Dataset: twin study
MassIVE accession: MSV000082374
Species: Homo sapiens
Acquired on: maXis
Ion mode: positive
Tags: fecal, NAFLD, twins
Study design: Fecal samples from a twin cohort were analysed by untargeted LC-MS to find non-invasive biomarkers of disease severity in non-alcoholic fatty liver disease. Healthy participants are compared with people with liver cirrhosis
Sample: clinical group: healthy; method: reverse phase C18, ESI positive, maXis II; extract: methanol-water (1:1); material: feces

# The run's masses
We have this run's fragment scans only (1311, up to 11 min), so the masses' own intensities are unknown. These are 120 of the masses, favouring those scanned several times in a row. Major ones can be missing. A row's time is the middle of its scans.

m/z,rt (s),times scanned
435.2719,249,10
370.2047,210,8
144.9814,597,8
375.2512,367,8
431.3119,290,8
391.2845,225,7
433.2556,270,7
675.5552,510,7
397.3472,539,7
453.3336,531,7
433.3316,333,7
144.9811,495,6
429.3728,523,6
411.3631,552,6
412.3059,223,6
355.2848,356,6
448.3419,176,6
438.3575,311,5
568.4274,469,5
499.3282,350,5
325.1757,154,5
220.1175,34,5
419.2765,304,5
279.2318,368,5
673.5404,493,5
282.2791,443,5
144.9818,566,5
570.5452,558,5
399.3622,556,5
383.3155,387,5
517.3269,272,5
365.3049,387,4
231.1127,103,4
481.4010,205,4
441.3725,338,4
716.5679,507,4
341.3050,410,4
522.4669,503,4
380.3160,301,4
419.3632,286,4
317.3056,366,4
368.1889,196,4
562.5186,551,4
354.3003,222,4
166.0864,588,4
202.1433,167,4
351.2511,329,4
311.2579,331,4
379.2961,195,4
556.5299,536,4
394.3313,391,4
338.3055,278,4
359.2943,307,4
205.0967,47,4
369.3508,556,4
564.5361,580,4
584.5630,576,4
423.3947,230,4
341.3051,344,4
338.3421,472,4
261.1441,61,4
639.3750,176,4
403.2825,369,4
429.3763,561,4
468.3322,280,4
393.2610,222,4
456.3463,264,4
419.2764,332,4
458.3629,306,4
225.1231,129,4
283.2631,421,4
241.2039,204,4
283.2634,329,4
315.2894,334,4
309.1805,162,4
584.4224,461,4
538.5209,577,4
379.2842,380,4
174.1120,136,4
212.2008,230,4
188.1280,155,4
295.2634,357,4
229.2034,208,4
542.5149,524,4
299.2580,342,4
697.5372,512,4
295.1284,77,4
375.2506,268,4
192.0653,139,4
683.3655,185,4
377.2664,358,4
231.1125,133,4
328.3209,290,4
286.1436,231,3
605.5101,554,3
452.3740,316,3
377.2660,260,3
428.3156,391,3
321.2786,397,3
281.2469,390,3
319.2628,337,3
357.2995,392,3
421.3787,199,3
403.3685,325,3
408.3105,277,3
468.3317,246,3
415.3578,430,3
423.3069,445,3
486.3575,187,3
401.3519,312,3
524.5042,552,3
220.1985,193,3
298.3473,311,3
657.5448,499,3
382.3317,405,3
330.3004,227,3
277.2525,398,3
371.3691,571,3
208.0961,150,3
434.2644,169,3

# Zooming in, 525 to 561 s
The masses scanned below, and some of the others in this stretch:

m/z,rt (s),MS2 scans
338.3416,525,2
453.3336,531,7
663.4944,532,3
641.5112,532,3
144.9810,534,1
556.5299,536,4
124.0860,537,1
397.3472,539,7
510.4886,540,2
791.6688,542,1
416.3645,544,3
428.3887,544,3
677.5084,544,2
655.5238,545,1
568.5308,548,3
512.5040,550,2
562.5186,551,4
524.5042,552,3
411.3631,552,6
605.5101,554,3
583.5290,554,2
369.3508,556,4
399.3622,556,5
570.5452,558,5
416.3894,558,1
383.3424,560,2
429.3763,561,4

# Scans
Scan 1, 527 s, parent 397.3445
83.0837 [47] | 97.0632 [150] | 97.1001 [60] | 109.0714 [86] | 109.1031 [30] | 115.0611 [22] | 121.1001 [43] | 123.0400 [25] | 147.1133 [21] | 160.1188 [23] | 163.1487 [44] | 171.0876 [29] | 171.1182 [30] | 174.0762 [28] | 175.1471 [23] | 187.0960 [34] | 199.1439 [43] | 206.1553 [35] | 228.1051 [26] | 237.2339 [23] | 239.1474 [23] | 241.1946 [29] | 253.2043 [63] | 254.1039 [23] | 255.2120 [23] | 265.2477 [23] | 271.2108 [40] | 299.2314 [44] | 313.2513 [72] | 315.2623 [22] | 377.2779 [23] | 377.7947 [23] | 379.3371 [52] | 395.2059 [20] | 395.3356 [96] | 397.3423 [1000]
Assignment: Tentative composition C28H45O+. This scan alone may not settle the call.

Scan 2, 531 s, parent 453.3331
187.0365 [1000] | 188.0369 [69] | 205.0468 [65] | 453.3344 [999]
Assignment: Tentative composition C28H46NaO3+. Confidence 0.58.
Peak formulas, by exact mass:
- m/z 453.3344 precursor
- m/z 187.0365 C9H8NaO3+
Candidates for C28H46O3 [M+Na]+, with the chance of each:
- Cc1c(O)cc2c(c1C=O)OC(C)(CCCC(C)CCCC(C)CCCC(C)C)CC2 (11%)
- Cc1cc(O)c(C=O)c2c1OC(C)(CCCC(C)CCCC(C)CCCC(C)C)CC2 (10%)
- CC(=O)c1c(O)ccc2c1OC(C)(CCCC(C)CCCC(C)CCCC(C)C)CC2 (6%)
- CC(=O)c1cc2c(cc1O)OC(C)(CCCC(C)CCCC(C)CCCC(C)C)CC2 (4%)
- other (69%)

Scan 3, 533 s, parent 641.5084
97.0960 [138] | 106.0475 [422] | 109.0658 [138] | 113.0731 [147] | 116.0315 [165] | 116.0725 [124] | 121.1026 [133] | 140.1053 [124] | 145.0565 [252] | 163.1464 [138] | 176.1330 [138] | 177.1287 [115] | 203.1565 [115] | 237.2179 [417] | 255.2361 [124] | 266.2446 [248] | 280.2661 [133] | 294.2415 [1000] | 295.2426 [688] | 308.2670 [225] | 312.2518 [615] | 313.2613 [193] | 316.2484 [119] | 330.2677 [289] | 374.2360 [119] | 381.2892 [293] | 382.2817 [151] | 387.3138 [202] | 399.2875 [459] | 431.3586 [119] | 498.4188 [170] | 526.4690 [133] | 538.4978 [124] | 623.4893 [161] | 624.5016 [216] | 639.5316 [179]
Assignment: Tentative composition C36H69N2O7+. This scan alone may not settle the call.

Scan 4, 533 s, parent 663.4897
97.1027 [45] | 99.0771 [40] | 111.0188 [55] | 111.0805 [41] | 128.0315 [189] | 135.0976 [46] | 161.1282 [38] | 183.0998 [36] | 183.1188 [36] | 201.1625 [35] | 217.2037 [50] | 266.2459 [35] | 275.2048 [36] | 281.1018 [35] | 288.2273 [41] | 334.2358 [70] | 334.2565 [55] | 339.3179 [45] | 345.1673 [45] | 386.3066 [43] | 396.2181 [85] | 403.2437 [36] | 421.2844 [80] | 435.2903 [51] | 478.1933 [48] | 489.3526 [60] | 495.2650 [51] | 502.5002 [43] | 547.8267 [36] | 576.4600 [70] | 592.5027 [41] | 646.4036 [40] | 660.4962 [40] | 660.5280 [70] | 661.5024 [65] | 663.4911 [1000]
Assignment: Tentative composition C36H68N2NaO7+. This scan alone may not settle the call.

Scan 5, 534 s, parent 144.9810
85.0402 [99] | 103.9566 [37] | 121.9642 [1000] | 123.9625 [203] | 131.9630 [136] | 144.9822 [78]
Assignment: Reads as inorganic or metal-containing ion. Confidence 0.80.

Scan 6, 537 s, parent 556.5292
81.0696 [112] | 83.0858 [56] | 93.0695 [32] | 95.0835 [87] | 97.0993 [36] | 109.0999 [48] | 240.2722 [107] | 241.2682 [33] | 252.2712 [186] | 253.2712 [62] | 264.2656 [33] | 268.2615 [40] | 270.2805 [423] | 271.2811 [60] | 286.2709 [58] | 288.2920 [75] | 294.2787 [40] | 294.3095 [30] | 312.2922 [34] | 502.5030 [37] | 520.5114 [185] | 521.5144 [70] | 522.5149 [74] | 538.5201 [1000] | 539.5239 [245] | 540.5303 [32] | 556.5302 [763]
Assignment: Ion formula C34H70NO4+; adduct and structure open. This scan alone may not settle the call.

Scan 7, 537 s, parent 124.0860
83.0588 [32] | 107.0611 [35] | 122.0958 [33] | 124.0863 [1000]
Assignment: Ion formula C6H10N3+; adduct and structure open. This scan alone may not settle the call.

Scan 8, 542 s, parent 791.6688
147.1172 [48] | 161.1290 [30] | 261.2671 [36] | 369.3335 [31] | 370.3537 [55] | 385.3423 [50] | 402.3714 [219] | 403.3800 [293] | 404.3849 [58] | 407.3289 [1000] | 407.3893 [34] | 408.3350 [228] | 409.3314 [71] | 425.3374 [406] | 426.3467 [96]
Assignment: Ion formula C54H88NaO2+; adduct and structure open. This scan alone may not settle the call. Confidence 0.95.
Peak formulas, by exact mass:
- m/z 147.1172 C11H15+

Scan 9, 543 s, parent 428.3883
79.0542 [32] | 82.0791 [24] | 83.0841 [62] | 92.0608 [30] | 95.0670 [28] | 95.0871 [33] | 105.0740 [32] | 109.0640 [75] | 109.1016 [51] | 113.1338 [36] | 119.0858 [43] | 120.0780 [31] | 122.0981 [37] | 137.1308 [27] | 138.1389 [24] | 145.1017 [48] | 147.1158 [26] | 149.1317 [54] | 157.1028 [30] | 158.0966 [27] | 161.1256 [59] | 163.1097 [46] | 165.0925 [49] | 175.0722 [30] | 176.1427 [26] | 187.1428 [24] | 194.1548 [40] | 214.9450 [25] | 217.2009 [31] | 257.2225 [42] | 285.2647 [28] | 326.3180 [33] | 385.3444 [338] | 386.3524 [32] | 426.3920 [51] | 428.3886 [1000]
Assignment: Tentative composition C29H50NO+. Confidence 0.56.
Peak formulas, by exact mass:
- m/z 428.3886 precursor
- m/z 385.3444 C27H45O+ loss of C2H5N
- m/z 176.1427 C12H18N+
- m/z 158.0966 C11H12N+
- m/z 149.1317 C11H17+
- m/z 147.1158 C11H15+
- m/z 145.1017 C11H13+
- m/z 137.1308 C10H17+
- m/z 119.0858 C9H11+
- m/z 109.1016 C8H13+
- m/z 109.0640 C7H9O+
- m/z 83.0841 C6H11+
- m/z 79.0542 C6H7+
Candidates for C29H49NO [M+H]+, with the chance of each:
- CC(=O)NC1CCC2(C)C(=CCC3C2CCC2(C)C(C(C)CCCC(C)C)CCC32)C1 (10%)
- CC(=CCCC(C)C1CCC2(C)C3=C(CCC12N)C1(C)CCCC(C)(C)C1CC3)CO (4%)
- other (86%)

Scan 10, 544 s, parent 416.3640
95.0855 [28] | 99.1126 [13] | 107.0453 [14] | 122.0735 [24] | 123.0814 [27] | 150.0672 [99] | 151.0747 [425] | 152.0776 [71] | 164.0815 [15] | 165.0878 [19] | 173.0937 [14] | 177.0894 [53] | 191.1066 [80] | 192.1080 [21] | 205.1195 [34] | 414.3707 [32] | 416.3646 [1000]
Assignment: Small ions: 95.0855 C7H11+. Candidate ion formulas, none certain: C24H51NO2P+ 0.08. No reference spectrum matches.

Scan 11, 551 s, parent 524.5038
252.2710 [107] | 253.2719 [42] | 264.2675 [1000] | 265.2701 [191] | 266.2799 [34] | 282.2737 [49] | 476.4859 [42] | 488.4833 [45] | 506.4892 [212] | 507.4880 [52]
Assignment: Tentatively the lipid Cer 33:1;O2 (C33H65NO3, [M+H]+). Confidence 0.62.
Peak formulas, by exact mass:
- m/z 506.4892 C33H64NO2+ loss of H2O
- m/z 488.4833 C33H62NO+ loss of 2 H2O
- m/z 264.2675 C18H34N+

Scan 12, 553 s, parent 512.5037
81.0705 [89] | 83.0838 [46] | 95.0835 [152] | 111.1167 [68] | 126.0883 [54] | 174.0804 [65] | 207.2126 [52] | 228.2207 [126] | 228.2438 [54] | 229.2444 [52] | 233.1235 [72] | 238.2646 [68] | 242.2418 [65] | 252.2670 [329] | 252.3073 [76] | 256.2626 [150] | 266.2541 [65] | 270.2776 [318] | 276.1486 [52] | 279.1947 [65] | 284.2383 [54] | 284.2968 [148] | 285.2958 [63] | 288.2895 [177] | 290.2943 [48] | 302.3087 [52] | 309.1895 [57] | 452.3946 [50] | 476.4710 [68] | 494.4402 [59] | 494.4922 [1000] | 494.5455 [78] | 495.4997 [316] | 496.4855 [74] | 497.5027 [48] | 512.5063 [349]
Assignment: Ion C32H66NO3+, likely [M+H]+ of C32H65NO3; structure open. Confidence 0.81.
Peak formulas, by exact mass:
- m/z 512.5063 precursor
- m/z 494.4922 C32H64NO2+ loss of H2O
- m/z 288.2895 C17H38NO2+
- m/z 270.2776 C17H36NO+
- m/z 256.2626 C16H34NO+
- m/z 252.2670 C17H34N+
- m/z 111.1167 C8H15+
- m/z 81.0705 C6H9+

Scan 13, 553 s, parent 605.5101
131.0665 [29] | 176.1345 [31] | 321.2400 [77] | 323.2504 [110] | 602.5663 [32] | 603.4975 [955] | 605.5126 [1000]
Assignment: Ion formula C36H70NaO5+; adduct and structure open. This ion alone may not settle the call.

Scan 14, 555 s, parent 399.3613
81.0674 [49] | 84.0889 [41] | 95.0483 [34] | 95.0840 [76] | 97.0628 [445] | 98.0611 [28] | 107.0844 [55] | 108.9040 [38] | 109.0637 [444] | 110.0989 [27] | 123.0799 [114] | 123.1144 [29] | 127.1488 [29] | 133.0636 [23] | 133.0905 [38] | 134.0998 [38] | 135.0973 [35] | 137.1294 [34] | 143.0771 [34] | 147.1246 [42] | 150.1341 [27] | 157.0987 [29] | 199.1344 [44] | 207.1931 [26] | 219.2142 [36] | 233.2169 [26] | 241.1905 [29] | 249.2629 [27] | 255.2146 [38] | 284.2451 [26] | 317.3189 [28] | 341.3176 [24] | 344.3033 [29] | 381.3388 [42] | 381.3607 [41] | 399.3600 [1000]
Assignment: Ion C28H47O+, likely [M+H]+ of C28H46O; structure open. Confidence 0.73. Likely class: Steroids and steroid derivatives.
Peak formulas, by exact mass:
- m/z 399.3600 precursor
- m/z 341.3176 C25H41+ loss of C3H6O
- m/z 317.3189 C23H41+ loss of C5H6O
- m/z 133.0636 C9H9O+
- m/z 123.0799 C8H11O+
- m/z 109.0637 C7H9O+
- m/z 107.0844 C8H11+
- m/z 95.0840 C7H11+
- m/z 95.0483 C6H7O+
Candidates for C28H46O [M+H]+, with the chance of each:
- CCC(C)CCCC(C)C1CCC2C3CCC4=CC(=O)CCC4(C)C3CCC12C (21%)
- campest-4-en-3-one, CC(C)C(C)CCC(C)C1CCC2C3CCC4=CC(=O)CCC4(C)C3CCC12C (10%)
- CC(C)CCCC(C)C1CCC2C3C(C)CC4=CC(=O)CCC4(C)C3CCC12C (6%)
- CCC(CCCC1CCC2C3CCC4=CC(=O)CCC4(C)C3CCC12C)C(C)C (4%)
- CCC(CCCC(C)C)C1CCC2C3CCC4=CC(=O)CCC4(C)C3CCC12C (4%)
- other (55%)

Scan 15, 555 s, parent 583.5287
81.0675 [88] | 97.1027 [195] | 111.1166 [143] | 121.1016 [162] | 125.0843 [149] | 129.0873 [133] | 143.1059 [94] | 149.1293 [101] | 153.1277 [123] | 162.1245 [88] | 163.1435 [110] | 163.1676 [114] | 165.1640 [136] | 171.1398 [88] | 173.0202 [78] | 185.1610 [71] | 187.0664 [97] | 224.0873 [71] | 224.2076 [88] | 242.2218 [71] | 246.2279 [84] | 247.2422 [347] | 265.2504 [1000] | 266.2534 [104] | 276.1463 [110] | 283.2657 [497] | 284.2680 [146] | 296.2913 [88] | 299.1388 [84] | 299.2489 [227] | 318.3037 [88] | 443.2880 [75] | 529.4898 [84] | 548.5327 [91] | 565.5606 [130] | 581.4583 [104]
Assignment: Ion formula C36H71O5+; adduct and structure open.

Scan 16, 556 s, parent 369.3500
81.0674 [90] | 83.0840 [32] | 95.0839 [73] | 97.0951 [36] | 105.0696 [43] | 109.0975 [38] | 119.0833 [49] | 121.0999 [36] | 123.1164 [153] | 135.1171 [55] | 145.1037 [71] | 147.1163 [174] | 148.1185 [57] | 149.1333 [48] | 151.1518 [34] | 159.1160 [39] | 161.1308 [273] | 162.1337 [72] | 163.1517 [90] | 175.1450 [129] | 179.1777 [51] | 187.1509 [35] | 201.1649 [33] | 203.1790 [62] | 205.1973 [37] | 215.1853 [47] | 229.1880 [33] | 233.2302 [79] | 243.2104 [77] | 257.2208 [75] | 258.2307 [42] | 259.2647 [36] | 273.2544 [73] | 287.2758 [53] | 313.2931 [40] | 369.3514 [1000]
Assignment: Ion formula C27H45+; adduct and structure open. Possibly formed in the source.

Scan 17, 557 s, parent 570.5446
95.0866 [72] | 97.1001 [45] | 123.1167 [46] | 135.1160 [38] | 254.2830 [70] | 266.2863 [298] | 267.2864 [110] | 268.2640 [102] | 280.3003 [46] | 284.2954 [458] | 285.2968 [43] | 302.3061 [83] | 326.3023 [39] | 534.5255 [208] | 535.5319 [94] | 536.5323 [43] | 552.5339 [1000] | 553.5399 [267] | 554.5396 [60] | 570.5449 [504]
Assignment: Tentatively the lipid Cer 35:0;O3 (C35H71NO4, [M+H]+). Confidence 0.51.
Peak formulas, by exact mass:
- m/z 570.5449 precursor
- m/z 552.5339 C35H70NO3+ loss of H2O
- m/z 534.5255 C35H68NO2+ loss of 2 H2O
- m/z 302.3061 C18H40NO2+
- m/z 284.2954 C18H38NO+
- m/z 280.3003 C19H38N+
- m/z 268.2640 C17H34NO+
- m/z 254.2830 C17H36N+
- m/z 123.1167 C9H15+
- m/z 97.1001 C7H13+

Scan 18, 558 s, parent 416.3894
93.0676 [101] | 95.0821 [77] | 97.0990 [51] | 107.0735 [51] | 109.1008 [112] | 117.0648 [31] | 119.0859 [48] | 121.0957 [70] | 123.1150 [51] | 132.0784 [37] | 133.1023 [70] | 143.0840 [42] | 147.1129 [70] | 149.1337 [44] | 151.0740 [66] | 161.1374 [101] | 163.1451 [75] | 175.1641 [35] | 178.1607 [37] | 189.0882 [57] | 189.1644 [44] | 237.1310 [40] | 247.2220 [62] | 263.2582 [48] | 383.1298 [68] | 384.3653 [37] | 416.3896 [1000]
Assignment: Tentative composition C28H50NO+.

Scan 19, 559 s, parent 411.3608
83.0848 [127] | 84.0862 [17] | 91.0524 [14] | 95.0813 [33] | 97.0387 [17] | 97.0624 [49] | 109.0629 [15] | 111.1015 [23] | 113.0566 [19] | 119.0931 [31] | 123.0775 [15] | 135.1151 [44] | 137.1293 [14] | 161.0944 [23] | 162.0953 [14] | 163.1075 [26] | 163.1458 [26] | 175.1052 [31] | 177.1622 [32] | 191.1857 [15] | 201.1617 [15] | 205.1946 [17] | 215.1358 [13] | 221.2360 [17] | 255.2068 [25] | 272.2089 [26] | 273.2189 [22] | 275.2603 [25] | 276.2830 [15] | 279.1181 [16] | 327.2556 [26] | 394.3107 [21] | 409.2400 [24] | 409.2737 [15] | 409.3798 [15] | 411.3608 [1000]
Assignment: Tentative composition C29H47O+.

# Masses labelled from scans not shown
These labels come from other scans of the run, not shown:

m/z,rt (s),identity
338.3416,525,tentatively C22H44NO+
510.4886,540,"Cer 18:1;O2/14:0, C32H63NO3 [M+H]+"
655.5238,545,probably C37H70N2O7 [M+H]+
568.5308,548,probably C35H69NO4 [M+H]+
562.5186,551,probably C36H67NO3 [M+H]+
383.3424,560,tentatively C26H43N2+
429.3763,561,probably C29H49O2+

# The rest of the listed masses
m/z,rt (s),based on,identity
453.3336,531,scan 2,tentatively C28H46NaO3+
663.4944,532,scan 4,tentatively C36H68N2NaO7+
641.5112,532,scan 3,tentatively C36H69N2O7+
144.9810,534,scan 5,probably an inorganic or metal-containing ion
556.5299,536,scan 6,probably C34H70NO4+
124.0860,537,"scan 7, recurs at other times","probably C6H10N3+ (perhaps background, or a peak's tail)"
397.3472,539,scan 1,tentatively C28H45O+
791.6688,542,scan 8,probably C54H88NaO2+
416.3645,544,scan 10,unknown
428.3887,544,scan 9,tentatively C29H50NO+
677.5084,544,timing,probably [M+Na]+ of the molecule that gives 655.5238 (C37H70N2O7)
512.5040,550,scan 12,probably C32H65NO3 [M+H]+
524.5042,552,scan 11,"tentatively Cer 33:1;O2, C33H65NO3 [M+H]+"
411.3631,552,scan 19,tentatively C29H47O+
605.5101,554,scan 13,probably C36H70NaO5+
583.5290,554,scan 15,probably C36H71O5+
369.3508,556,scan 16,probably C27H45+
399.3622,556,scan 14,probably C28H46O [M+H]+
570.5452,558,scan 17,"tentatively Cer 35:0;O3, C35H71NO4 [M+H]+"
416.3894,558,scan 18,tentatively C28H50NO+

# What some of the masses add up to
- At 545 s, 2 masses probably come from one molecule, C37H70N2O7: 655.5238 [M+H]+ and 677.5084 [M+Na]+.